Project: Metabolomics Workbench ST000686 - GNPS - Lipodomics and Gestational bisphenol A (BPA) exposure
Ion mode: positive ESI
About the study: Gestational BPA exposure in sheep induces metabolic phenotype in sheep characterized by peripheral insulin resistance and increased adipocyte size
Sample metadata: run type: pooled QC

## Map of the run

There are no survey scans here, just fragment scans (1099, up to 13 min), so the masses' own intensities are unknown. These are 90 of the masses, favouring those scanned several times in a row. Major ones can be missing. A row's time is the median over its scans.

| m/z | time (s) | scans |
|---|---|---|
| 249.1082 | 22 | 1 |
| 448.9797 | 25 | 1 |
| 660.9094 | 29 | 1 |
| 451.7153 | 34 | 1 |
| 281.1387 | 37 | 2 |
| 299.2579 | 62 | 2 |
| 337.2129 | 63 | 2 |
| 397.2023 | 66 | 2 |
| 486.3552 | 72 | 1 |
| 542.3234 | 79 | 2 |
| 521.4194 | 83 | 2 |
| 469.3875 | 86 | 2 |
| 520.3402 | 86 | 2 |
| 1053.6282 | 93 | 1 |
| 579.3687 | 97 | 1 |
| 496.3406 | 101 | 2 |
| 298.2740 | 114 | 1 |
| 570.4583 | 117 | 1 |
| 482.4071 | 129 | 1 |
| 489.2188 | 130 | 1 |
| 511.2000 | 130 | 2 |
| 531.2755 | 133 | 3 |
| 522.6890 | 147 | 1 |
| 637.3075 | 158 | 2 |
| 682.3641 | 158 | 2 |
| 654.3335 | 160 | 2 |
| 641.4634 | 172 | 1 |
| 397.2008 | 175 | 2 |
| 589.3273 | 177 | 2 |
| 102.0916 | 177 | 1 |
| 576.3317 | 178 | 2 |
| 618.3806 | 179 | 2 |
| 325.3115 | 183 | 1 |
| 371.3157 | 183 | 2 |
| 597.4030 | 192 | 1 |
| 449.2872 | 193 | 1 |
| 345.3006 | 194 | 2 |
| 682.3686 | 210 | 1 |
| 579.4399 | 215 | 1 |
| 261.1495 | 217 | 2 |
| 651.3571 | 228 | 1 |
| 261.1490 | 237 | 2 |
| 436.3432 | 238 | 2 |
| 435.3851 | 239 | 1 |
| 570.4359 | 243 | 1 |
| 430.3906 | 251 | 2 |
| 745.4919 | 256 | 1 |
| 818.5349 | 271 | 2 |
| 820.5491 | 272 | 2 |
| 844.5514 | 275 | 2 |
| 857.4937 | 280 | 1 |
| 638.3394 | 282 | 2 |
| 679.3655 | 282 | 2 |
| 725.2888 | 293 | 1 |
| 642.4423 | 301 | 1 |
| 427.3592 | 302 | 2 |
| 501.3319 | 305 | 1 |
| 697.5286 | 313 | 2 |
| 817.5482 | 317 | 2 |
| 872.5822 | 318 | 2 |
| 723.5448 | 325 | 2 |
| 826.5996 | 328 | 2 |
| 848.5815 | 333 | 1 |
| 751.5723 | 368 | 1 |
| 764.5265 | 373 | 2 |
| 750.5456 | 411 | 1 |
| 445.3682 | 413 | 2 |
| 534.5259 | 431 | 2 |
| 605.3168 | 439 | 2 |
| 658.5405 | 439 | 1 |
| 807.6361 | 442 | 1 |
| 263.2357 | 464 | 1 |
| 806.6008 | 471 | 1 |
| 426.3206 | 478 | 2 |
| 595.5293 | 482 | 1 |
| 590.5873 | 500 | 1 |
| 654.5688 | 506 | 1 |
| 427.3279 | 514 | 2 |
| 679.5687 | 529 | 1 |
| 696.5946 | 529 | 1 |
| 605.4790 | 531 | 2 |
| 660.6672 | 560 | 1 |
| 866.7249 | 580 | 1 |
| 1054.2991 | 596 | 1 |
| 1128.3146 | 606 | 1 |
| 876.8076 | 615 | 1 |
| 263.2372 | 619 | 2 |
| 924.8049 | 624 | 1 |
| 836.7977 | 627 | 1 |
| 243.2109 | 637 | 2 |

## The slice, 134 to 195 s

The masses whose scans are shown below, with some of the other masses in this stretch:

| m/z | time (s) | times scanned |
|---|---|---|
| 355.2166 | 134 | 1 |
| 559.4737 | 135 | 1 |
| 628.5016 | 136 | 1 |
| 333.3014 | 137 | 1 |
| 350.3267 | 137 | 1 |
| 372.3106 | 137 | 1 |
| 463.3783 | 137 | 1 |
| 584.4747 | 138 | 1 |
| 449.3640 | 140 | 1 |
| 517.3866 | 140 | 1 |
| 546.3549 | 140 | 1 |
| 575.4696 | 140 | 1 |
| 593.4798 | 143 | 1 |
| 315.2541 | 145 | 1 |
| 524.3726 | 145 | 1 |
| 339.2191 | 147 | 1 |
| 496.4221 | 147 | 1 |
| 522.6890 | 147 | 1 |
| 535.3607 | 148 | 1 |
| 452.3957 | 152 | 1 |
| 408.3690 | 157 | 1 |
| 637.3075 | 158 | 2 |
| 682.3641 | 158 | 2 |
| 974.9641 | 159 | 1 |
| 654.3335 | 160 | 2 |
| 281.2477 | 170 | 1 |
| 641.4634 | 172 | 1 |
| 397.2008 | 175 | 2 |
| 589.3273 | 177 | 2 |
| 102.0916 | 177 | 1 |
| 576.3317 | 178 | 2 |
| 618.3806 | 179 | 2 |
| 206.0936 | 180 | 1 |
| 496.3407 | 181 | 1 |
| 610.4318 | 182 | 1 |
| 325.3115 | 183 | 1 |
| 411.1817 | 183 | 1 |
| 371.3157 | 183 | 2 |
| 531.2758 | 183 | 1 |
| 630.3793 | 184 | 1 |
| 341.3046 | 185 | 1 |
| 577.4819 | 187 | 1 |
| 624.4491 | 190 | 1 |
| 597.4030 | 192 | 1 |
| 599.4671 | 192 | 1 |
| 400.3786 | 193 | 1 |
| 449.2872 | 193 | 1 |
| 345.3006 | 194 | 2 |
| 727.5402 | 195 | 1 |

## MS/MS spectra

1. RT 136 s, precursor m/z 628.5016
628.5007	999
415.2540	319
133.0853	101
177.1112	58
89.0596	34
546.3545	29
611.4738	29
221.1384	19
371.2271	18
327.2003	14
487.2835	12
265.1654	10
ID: C32H70NO10+; most likely C32H66O10 as [M+NH4]+. No structure assigned. (p = 0.84). Class: Organooxygen compounds.
Ranked candidates for C32H66O10 [M+NH4]+: CCCCCCCCCCCCCCOCCOCCOCCOCCOCCOCCOCCOCCOCCO 0.44; CCCCCCCCCCCCC(C)OCCOCCOCCOCCOCCOCCOCCOCCOCCO (in silico) 0.03; not listed 0.53
Peak formulas, by exact mass: 89.0596 = C4H9O2+; 133.0853 = C6H13O3+; 177.1112 = C8H17O4+; 221.1384 = C10H21O5+; 327.2003 = C14H31O8+; 371.2271 = C16H35O9+; 415.2540 = C18H39O10+; 611.4738 = C32H67O10+ (NH3 lost); 628.5007 = C32H70NO10+ (precursor)

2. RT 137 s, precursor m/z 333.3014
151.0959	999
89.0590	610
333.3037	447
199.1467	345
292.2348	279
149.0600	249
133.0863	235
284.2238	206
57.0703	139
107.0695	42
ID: Tentatively 2-[2-(2-tridecoxyethoxy)ethoxy]ethanol, CCCCCCCCCCCCCOCCOCCOCCO or a related isomer (C19H40O4, [M+H]+). (p = 0.64). Class: Organooxygen compounds.
Peak formulas, by exact mass: 57.0703 = C4H9+; 107.0695 = C4H11O3+; 151.0959 = C6H15O4+

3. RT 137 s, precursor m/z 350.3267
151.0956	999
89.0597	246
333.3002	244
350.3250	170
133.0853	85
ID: Elutes with scan 2, and the two masses fit one molecule, C19H40O4, as [M+H]+ there and [M+NH4]+ here. Tentatively 2-[2-(2-tridecoxyethoxy)ethoxy]ethanol, CCCCCCCCCCCCCOCCOCCOCCO or a related isomer (C19H40O4, [M+NH4]+). (p = 0.51).
Peak formulas, by exact mass: 151.0956 = C6H15O4+; 333.3002 = C19H41O4+ (NH3 lost); 350.3250 = C19H44NO4+ (precursor)

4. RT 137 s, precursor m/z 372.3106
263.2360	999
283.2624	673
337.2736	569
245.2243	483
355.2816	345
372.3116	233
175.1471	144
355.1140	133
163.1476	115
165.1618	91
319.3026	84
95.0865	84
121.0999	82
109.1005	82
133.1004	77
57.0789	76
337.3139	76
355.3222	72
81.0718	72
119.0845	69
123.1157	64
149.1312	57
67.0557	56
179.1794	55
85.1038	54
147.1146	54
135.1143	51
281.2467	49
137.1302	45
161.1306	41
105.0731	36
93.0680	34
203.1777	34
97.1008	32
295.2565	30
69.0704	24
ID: Lipid MG 18:2 (C21H38O4, [M+NH4]+); chains and positions are not fixed. (p = 0.94).
Peak formulas, by exact mass: 109.1005 = C8H13+; 119.0845 = C9H11+; 123.1157 = C9H15+; 133.1004 = C10H13+; 163.1476 = C12H19+; 175.1471 = C13H19+; 179.1794 = C13H23+; 263.2360 = C18H31O+; 281.2467 = C18H33O2+ (C3H9NO2 lost); 283.2624 = C18H35O2+ (C3H7NO2 lost); 337.2736 = C21H37O3+ (H2O + NH3 lost); 355.2816 = C21H39O4+ (NH3 lost); 372.3116 = C21H42NO4+ (precursor)

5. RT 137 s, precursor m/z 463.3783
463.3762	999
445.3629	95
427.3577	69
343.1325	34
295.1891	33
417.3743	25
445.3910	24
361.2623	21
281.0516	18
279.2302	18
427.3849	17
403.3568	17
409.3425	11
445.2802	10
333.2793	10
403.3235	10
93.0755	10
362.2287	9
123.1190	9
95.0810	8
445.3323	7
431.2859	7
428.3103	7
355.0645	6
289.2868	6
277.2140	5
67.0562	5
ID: Best ion formula, uncertain: C29H51O4+.

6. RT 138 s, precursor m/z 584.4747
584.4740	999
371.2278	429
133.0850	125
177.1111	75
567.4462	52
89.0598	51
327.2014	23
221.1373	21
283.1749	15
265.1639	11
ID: Tentatively CCCCCCCCCCCCCCOCCOCCOCCOCCOCCOCCOCCOCCO or a related isomer (C30H62O9, [M+NH4]+). (p = 0.51).
Ranked candidates for C30H62O9 [M+NH4]+: CCCCCCCCCCCCCCOCCOCCOCCOCCOCCOCCOCCOCCO 0.39; CCCCCCCCCCCCC(C)OCCOCCOCCOCCOCCOCCOCCOCCO (in silico) 0.05; not listed 0.56
Peak formulas, by exact mass: 89.0598 = C4H9O2+; 133.0850 = C6H13O3+; 177.1111 = C8H17O4+; 221.1373 = C10H21O5+; 327.2014 = C14H31O8+; 371.2278 = C16H35O9+; 567.4462 = C30H63O9+ (NH3 lost); 584.4740 = C30H66NO9+ (precursor)

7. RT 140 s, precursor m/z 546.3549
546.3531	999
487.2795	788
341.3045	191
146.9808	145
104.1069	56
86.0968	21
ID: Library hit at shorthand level: LPC 18:0 | C26H54NO7P | [M+Na]+.
Peak formulas, by exact mass: 104.1069 = C5H14NO+; 146.9808 = C2H5NaO4P+; 341.3045 = C21H41O3+; 487.2795 = C23H45NaO7P+ (C3H9N lost); 546.3531 = C26H54NNaO7P+ (precursor)

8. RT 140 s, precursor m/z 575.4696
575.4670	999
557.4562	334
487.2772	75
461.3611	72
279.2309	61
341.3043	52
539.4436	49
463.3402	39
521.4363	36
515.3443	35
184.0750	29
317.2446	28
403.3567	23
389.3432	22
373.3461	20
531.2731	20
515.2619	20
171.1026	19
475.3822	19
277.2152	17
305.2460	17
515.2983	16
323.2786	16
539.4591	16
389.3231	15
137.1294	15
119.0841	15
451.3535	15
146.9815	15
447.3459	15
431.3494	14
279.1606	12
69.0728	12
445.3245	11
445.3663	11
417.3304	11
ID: Best ion formula, uncertain: C36H63O5+. (p = 0.88).
Peak formulas, by exact mass: 277.2152 = C18H29O2+; 279.2309 = C18H31O2+; 305.2460 = C20H33O2+; 341.3043 = C21H41O3+; 373.3461 = C26H45O+; 389.3432 = C26H45O2+; 403.3567 = C27H47O2+; 431.3494 = C28H47O3+; 447.3459 = C28H47O4+; 461.3611 = C29H49O4+; 463.3402 = C28H47O5+; 521.4363 = C36H57O2+ (3 H2O lost); 539.4436 = C36H59O3+ (2 H2O lost); 557.4562 = C36H61O4+ (H2O lost); 575.4670 = C36H63O5+ (precursor)

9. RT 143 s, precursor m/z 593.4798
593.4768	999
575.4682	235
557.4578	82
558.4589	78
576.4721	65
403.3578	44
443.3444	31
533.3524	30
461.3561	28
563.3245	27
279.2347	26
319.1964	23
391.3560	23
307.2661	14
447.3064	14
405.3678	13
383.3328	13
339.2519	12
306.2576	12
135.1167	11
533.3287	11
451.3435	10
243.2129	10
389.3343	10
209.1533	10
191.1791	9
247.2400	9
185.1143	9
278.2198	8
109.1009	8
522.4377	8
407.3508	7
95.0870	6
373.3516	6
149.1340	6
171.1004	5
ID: The ion is C36H65O6+. (p = 0.94).
Peak formulas, by exact mass: 135.1167 = C10H15+; 209.1533 = C13H21O2+; 339.2519 = C20H35O4+; 391.3560 = C26H47O2+; 403.3578 = C27H47O2+; 451.3435 = C27H47O5+; 557.4578 = C36H61O4+ (2 H2O lost); 575.4682 = C36H63O5+ (H2O lost); 593.4768 = C36H65O6+ (precursor)

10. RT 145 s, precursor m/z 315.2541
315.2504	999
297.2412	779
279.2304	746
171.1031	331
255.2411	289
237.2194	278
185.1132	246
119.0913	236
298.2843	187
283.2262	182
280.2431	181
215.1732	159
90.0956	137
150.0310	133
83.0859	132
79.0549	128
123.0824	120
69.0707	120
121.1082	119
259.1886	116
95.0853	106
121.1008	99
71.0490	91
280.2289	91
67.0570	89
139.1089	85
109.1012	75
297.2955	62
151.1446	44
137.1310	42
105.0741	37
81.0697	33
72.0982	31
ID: C18H35O4+; most likely C18H34O4 as [M+H]+. No structure assigned.

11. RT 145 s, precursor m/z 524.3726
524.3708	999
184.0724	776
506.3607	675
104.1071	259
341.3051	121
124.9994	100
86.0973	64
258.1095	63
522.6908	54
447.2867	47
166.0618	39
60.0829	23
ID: Elutes with scan 7, and the two masses fit one molecule, C26H54NO7P, as [M+Na]+ there and [M+H]+ here. lysophosphatidylcholine; LPC 18:0; C26H54NO7P; [M+H]+.
Peak formulas, by exact mass: 86.0973 = C5H12N+; 104.1071 = C5H14NO+; 124.9994 = C2H6O4P+; 166.0618 = C5H13NO3P+; 184.0724 = C5H15NO4P+; 258.1095 = C8H21NO6P+; 341.3051 = C21H41O3+; 447.2867 = C23H44O6P+; 506.3607 = C26H53NO6P+ (H2O lost); 524.3708 = C26H55NO7P+ (precursor)

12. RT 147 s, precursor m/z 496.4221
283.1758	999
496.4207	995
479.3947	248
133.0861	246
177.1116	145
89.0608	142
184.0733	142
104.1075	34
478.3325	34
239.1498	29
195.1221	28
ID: C26H58NO7+; most likely C26H54O7 as [M+NH4]+. No structure assigned. (p = 0.99).
Peak formulas, by exact mass: 283.1758 = C12H27O7+; 479.3947 = C26H55O7+ (NH3 lost); 496.4207 = C26H58NO7+ (precursor)

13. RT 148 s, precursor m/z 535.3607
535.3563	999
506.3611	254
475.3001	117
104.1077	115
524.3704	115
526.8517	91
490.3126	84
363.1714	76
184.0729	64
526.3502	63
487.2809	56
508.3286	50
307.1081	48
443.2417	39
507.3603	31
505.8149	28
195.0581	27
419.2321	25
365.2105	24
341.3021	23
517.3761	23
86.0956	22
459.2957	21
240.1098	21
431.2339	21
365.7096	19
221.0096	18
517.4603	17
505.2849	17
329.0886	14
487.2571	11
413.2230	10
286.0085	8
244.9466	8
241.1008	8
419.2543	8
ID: Low-mass fragments fit 104.1077 C5H14NO+, 86.0956 C5H12N+. Possible markers: 104.1077 (choline). No confident formula. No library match.

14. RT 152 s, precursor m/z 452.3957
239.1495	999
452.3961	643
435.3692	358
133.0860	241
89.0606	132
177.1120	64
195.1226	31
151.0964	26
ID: C24H54NO6+; most likely C24H50O6 as [M+NH4]+. No structure assigned. (p = 0.98). Class: Organooxygen compounds.
Ranked candidates for C24H50O6 [M+NH4]+: CCCCCCCCCCCCCCOCCOCCOCCOCCOCCO 0.43; CCCCCCCCCCCCC(C)OCCOCCOCCOCCOCCO (in silico) 0.05; not listed 0.52
Peak formulas, by exact mass: 239.1495 = C10H23O6+; 435.3692 = C24H51O6+ (NH3 lost); 452.3961 = C24H54NO6+ (precursor)

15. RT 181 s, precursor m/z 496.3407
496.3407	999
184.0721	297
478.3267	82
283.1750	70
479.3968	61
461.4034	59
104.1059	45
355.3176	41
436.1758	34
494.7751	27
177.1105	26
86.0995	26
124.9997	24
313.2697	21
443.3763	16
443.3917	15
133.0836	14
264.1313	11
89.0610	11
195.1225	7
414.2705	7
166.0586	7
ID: The ion is C24H51NO7P+. May be an in-source fragment. (p = 0.97).
Peak formulas, by exact mass: 104.1059 = C5H14NO+; 124.9997 = C2H6O4P+; 184.0721 = C5H15NO4P+; 478.3267 = C24H49NO6P+ (H2O lost); 496.3407 = C24H51NO7P+ (precursor)

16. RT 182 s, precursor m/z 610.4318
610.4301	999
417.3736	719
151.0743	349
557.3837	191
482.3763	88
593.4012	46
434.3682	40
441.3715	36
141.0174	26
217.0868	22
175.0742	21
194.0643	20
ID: C34H60NO8+; most likely C34H56O8 as [M+NH4]+. No structure assigned. (p = 1.00).
Ranked candidates for C34H56O8 [M+NH4]+: Cc1c(OC2OC(C(=O)O)C(O)C(O)C2O)cc2c(c1C)OC(C)(CCCC(C)CCCC(C)CCCC(C)C)CC2 (in silico) 0.19; not listed 0.81
Peak formulas, by exact mass: 151.0743 = C9H11O2+; 417.3736 = C28H49O2+; 441.3715 = C30H49O2+; 482.3763 = C32H50O3+•; 557.3837 = C34H53O6+ (2 H2O + NH3 lost); 593.4012 = C34H57O8+ (NH3 lost); 610.4301 = C34H60NO8+ (precursor)

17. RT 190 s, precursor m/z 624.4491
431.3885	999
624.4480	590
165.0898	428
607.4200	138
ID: C35H62NO8+; most likely C35H58O8 as [M+NH4]+. No structure assigned. (p = 1.00).
Ranked candidates for C35H58O8 [M+NH4]+: Cc1c(C)c2c(c(C)c1OC1OC(C(=O)O)C(O)C(O)C1O)CCC(C)(CCCC(C)CCCC(C)CCCC(C)C)O2 (in silico) 0.23; not listed 0.77
Peak formulas, by exact mass: 165.0898 = C10H13O2+; 431.3885 = C29H51O2+; 607.4200 = C35H59O8+ (NH3 lost); 624.4480 = C35H62NO8+ (precursor)

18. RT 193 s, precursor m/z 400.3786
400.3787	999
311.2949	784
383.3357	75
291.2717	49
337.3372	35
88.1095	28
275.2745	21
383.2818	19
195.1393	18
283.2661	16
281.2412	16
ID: Formula candidates: C24H50NO3+ 0.37. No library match.

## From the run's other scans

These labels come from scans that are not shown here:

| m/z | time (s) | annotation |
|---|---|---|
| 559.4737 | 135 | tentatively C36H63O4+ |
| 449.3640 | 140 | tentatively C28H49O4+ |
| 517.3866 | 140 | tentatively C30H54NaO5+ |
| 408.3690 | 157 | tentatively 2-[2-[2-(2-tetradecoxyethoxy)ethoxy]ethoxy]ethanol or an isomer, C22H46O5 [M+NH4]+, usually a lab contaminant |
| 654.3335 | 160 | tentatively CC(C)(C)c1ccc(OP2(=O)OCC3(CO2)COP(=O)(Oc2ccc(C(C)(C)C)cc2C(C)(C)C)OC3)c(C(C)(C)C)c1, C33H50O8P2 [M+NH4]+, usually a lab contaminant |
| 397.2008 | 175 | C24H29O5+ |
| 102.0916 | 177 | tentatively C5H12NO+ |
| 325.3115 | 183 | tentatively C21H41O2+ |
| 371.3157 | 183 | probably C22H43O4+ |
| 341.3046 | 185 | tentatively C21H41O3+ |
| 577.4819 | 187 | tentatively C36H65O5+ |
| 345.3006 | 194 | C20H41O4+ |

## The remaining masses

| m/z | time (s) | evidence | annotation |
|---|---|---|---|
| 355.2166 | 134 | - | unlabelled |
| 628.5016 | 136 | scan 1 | probably C32H66O10 [M+NH4]+, in a PEG-type series, so probably a contaminant |
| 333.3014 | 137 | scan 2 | tentatively 2-[2-(2-tridecoxyethoxy)ethoxy]ethanol or an isomer, C19H40O4 [M+H]+, usually a lab contaminant |
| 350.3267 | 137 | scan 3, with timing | probably [M+NH4]+ of the molecule that gives 333.3014 (tentatively 2-[2-(2-tridecoxyethoxy)ethoxy]ethanol or an isomer), usually a lab contaminant |
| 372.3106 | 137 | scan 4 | MG 18:2, C21H38O4 [M+NH4]+ |
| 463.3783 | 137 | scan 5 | tentatively C29H51O4+ |
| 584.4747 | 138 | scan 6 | tentatively CCCCCCCCCCCCCCOCCOCCOCCOCCOCCOCCOCCOCCO or an isomer, C30H62O9 [M+NH4]+, usually a lab contaminant |
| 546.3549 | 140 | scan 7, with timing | probably [M+Na]+ of the molecule that gives 524.3726 (LPC 18:0) |
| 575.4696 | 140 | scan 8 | tentatively C36H63O5+ |
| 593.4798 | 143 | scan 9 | C36H65O6+ |
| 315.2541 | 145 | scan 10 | probably C18H34O4 [M+H]+ |
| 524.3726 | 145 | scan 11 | LPC 18:0, C26H54NO7P [M+H]+ |
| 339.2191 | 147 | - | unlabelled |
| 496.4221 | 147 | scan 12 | probably C26H54O7 [M+NH4]+, in a PEG-type series, so probably a contaminant |
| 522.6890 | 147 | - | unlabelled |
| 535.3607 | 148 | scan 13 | unlabelled |
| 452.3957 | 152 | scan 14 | probably C24H50O6 [M+NH4]+, in a PEG-type series, so probably a contaminant |
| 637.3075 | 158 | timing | probably [M+H]+ of the molecule that gives 654.3335 (C33H50O8P2), usually a lab contaminant |
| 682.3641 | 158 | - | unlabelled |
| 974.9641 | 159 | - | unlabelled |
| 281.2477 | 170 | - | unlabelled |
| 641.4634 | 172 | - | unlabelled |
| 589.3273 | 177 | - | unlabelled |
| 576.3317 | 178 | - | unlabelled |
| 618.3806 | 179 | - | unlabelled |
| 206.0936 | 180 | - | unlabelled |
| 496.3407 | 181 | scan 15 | probably C24H51NO7P+ |
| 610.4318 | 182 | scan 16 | probably C34H56O8 [M+NH4]+ |
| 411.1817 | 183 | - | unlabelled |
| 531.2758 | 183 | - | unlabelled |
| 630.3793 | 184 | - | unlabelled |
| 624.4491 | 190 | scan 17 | probably C35H58O8 [M+NH4]+ |
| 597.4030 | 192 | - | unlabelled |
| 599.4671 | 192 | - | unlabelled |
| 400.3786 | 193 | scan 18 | unlabelled |
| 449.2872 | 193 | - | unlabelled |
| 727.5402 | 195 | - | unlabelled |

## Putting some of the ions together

- At 137 s, 2 masses probably come from one molecule, tentatively 2-[2-(2-tridecoxyethoxy)ethoxy]ethanol or an isomer (C19H40O4), usually a lab contaminant: 333.3014 [M+H]+ and 350.3267 [M+NH4]+.
- At 145 s, 2 masses probably come from one molecule, LPC 18:0 (C26H54NO7P): 524.3726 [M+H]+ and 546.3549 [M+Na]+.
- At 160 s, 2 masses probably come from one molecule, tentatively CC(C)(C)c1ccc(OP2(=O)OCC3(CO2)COP(=O)(Oc2ccc(C(C)(C)C)cc2C(C)(C)C)OC3)c(C(C)(C)C)c1 (C33H50O8P2), usually a lab contaminant: 654.3335 [M+NH4]+ and 637.3075 [M+H]+.